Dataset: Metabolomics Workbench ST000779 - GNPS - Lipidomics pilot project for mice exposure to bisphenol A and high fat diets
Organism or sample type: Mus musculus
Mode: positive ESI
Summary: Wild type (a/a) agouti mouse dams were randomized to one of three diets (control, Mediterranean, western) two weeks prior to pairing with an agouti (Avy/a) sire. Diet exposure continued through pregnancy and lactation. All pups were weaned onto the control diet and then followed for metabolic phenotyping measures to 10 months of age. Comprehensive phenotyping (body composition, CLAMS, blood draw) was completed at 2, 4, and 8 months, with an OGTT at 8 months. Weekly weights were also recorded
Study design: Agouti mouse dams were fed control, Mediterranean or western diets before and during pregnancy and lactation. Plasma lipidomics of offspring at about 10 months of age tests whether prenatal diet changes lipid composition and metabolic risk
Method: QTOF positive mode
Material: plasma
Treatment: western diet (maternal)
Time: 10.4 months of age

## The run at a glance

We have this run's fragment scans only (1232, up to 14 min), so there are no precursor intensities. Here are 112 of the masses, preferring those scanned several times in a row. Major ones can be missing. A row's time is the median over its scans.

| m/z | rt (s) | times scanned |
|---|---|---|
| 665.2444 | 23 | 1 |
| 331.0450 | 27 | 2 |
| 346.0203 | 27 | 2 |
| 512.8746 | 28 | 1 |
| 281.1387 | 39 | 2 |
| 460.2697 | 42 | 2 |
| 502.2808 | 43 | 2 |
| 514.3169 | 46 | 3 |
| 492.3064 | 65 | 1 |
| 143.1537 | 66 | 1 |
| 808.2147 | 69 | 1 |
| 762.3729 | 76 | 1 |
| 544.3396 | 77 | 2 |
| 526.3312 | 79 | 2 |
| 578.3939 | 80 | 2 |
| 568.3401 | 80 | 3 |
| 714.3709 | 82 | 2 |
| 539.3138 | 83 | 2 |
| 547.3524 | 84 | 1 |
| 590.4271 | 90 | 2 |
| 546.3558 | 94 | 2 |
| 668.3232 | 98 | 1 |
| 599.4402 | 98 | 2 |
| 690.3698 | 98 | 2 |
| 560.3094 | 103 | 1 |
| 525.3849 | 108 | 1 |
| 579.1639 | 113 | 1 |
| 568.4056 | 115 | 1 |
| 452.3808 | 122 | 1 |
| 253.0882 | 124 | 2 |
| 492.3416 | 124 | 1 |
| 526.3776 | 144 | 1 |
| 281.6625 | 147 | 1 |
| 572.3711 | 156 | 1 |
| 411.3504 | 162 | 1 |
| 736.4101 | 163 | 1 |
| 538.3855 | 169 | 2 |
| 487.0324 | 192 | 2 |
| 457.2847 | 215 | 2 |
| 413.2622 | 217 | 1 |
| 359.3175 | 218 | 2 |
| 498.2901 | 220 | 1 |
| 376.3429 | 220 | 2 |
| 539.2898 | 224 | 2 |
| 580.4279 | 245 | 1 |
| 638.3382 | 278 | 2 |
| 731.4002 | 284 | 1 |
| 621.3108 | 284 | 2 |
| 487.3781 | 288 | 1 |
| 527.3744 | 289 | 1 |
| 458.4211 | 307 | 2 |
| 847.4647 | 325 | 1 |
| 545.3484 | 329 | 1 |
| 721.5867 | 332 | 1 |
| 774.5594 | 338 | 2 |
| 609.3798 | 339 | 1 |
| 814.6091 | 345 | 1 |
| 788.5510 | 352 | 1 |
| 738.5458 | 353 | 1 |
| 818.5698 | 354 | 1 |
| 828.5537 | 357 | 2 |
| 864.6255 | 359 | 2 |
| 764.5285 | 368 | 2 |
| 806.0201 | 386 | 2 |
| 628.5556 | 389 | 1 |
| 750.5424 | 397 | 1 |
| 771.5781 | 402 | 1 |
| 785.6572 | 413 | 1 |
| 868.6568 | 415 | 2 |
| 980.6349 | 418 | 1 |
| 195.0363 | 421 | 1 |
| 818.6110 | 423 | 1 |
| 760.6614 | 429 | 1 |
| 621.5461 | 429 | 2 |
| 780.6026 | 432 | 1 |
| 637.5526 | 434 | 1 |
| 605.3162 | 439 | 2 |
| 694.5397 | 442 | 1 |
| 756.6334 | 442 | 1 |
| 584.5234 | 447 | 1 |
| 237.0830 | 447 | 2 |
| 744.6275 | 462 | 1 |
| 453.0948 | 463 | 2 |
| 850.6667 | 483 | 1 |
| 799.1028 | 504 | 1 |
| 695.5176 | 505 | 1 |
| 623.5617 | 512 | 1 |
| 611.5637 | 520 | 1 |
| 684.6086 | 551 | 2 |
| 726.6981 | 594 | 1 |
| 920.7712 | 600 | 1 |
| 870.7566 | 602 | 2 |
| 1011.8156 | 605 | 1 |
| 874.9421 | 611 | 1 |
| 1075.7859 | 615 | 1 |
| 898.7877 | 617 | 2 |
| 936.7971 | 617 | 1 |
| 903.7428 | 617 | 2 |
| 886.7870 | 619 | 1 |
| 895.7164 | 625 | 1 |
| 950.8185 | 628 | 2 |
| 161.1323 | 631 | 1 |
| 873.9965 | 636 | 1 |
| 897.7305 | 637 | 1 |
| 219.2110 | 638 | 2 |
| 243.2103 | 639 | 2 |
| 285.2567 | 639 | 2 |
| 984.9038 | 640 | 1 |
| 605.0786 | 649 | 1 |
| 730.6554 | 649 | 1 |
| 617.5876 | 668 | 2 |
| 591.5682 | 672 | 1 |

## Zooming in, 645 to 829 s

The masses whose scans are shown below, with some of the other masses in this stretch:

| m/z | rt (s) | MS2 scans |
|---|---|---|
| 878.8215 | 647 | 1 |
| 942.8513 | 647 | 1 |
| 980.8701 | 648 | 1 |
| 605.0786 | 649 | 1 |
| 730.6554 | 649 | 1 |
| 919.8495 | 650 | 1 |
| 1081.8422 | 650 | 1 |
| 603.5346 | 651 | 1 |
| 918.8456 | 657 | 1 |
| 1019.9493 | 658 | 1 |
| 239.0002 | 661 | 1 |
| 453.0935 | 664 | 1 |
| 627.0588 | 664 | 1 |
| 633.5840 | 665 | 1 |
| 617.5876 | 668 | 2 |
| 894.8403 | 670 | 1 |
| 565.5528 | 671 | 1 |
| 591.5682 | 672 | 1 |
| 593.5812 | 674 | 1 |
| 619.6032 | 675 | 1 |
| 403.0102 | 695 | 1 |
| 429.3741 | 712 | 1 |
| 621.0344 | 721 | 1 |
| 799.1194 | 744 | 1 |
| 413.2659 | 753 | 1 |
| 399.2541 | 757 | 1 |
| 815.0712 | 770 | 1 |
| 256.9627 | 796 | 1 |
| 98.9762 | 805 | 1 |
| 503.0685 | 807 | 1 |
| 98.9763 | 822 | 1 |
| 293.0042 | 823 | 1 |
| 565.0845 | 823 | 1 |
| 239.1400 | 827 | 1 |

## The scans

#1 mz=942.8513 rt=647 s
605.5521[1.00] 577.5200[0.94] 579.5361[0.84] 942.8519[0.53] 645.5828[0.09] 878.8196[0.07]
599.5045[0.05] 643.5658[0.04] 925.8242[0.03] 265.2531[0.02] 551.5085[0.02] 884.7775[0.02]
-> C60H112NO6+; most likely C60H108O6 as [M+NH4]+. No structure assigned. Estimated probability 0.98. Likely class: Glycerolipids.
Assigned peaks: 942.8519 C60H112NO6+ precursor; 878.8196 C55H108NO6+ loss of C5H4; 645.5828 C42H77O4+; 643.5658 C42H75O4+; 605.5521 C39H73O4+; 599.5045 C39H67O4+; 579.5361 C37H71O4+; 577.5200 C37H69O4+

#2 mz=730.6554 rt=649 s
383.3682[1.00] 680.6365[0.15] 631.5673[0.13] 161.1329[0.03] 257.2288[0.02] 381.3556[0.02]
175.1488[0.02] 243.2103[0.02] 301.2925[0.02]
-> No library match. No confident formula.

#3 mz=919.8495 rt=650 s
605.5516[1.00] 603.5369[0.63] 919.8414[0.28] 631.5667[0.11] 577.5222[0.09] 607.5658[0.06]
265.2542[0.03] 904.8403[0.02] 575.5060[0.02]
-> Tentative composition C58H112NO6+.

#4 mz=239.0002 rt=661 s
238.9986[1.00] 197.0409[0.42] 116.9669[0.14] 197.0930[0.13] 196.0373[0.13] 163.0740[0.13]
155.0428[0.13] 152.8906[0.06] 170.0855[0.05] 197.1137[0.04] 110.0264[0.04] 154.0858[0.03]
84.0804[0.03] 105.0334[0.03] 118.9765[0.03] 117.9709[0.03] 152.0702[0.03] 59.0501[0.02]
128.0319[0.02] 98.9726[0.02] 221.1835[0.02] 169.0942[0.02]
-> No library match. No confident formula.

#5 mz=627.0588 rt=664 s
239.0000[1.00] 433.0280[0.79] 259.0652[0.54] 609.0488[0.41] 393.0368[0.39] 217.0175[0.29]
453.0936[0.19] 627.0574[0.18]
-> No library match. Candidate ion formulas, none certain: C23H19N2O19+ 0.11. Precursor loses H2O to 609.0488.

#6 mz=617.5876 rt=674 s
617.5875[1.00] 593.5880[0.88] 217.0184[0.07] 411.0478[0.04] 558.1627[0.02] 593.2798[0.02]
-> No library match. Candidate ion formulas, none certain: C41H77O3+ 0.73. Top candidate: [M+H]+ of C41H76O3.

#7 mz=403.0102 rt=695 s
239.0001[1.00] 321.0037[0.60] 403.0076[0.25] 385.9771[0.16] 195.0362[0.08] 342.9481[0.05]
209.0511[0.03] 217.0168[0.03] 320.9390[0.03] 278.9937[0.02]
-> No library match. No confident formula.

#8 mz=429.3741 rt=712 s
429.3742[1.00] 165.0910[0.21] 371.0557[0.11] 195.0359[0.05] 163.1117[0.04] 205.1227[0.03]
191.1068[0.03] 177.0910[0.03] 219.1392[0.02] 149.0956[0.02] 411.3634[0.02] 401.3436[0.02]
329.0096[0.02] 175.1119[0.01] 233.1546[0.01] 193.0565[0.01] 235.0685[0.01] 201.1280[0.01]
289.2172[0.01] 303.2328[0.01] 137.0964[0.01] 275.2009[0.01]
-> C29H49O2+; most likely C29H48O2 as [M+H]+. No structure assigned. Estimated probability 0.83. Likely class: Prenol lipids.
Assigned peaks: 429.3742 C29H49O2+ precursor; 411.3634 C29H47O+ loss of H2O; 401.3436 C27H45O2+ loss of C2H4; 303.2328 C20H31O2+; 289.2172 C19H29O2+; 233.1546 C15H21O2+; 219.1392 C14H19O2+; 205.1227 C13H17O2+; 201.1280 C14H17O+; 191.1068 C12H15O2+; 177.0910 C11H13O2+; 175.1119 C12H15O+; 165.0910 C10H13O2+; 163.1117 C11H15O+; 149.0956 C10H13O+
Ranked candidates for C29H48O2 [M+H]+: Cc1c(C)c2c(c(C)c1O)CCC(C)(C=CCC(C)CCCC(C)CCCC(C)C)O2 0.25; C=C(C)C(CCC(C)CCCC(C)C)CCC1(C)CCc2c(C)c(O)c(C)c(C)c2O1 0.03; other 0.72

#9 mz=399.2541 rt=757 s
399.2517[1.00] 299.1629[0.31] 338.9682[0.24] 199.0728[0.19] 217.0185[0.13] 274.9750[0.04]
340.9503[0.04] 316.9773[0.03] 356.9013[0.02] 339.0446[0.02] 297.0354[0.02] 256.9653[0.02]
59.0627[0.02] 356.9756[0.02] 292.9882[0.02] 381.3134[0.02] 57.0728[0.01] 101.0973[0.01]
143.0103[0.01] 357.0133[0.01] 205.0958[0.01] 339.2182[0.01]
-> Likely Tri(butoxyethyl)phosphate, CCCCOCCOP(=O)(OCCOCCCC)OCCOCCCC (C18H39O7P, [M+H]+). Estimated probability 0.86. Likely class: Organic phosphoric acids and derivatives.
Assigned peaks: 399.2517 C18H40O7P+ precursor; 299.1629 C12H28O6P+ (*OP(=O)(OCCOCCCC)OCCOCCCC); 199.0728 C6H16O5P+
Ranked candidates for C18H39O7P [M+H]+: Tri(butoxyethyl)phosphate, CCCCOCCOP(=O)(OCCOCCCC)OCCOCCCC 0.86; other 0.14

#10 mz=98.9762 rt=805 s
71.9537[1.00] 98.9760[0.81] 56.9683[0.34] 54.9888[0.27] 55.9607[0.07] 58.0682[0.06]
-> Likely inorganic or metal-containing ion. Estimated probability 0.80.

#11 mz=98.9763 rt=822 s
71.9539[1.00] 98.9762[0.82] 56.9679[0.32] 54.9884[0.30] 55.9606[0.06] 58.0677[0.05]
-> Likely inorganic or metal-containing ion. Estimated probability 0.80.

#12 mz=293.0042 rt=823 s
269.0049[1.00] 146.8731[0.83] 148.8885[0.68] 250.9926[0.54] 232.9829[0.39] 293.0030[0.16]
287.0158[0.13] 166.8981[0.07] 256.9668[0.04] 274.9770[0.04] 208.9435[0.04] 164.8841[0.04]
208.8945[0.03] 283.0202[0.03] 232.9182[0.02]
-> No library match. No confident formula. Precursor loses C2H2O to 250.9926, C2H4O2 to 232.9829.

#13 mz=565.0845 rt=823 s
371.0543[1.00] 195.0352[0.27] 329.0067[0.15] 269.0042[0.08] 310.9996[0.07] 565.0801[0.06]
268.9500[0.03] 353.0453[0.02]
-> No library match. Candidate ion formulas, none certain: C16H27N2O16P2+ 0.27.

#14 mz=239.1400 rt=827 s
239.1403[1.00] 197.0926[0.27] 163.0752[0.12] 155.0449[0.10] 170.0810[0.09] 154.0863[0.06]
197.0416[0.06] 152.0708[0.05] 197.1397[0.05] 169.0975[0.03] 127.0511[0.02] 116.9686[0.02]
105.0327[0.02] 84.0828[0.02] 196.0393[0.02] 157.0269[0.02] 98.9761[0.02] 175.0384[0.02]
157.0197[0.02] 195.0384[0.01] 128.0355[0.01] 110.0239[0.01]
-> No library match. Candidate ion formulas, none certain: C12H19N2O3+ 0.50. Top candidate: [M+H]+ of C12H18N2O3. Under C12H19N2O3+: fragment formulas: 197.0926 C9H13N2O3+, 170.0810 C8H12NO3+, 169.0975 C8H13N2O2+, 163.0752 C10H11O2+, 155.0449 C6H7N2O3+, 154.0863 C8H12NO2+, 152.0708 C8H10NO2+, 127.0511 C5H7N2O2+, 105.0327 C7H5O+. Precursor loses C3H6 to 197.0926.

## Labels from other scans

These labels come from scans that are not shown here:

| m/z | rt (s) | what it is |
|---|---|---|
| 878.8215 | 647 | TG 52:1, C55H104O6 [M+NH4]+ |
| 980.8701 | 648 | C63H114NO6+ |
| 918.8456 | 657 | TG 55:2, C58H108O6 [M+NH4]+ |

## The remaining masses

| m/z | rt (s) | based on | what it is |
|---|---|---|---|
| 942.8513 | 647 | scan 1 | probably C60H108O6 [M+NH4]+ |
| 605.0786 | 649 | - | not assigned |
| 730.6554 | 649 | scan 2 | not assigned |
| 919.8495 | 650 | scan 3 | perhaps an isotope peak of C58H112NO6+ |
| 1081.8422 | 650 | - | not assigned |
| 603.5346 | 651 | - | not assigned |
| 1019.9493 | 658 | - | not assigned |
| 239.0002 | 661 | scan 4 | not assigned |
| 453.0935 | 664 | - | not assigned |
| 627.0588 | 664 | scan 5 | not assigned |
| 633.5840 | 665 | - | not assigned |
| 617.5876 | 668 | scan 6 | not assigned |
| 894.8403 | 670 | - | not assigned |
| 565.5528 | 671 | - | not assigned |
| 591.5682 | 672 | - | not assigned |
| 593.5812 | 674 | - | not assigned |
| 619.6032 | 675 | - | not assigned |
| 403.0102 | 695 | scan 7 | not assigned |
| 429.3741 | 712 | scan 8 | probably C29H48O2 [M+H]+ |
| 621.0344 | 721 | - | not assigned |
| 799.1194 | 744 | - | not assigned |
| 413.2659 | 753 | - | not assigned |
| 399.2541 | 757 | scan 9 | likely Tri(butoxyethyl)phosphate, C18H39O7P [M+H]+, usually a lab contaminant |
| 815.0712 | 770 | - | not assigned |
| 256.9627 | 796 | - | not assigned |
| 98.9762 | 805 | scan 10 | probably an inorganic or metal-containing ion |
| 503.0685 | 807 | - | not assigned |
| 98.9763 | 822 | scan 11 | probably an inorganic or metal-containing ion |
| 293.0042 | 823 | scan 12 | not assigned |
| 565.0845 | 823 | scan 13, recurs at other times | not assigned (perhaps background, or a peak's tail) |
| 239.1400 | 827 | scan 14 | not assigned |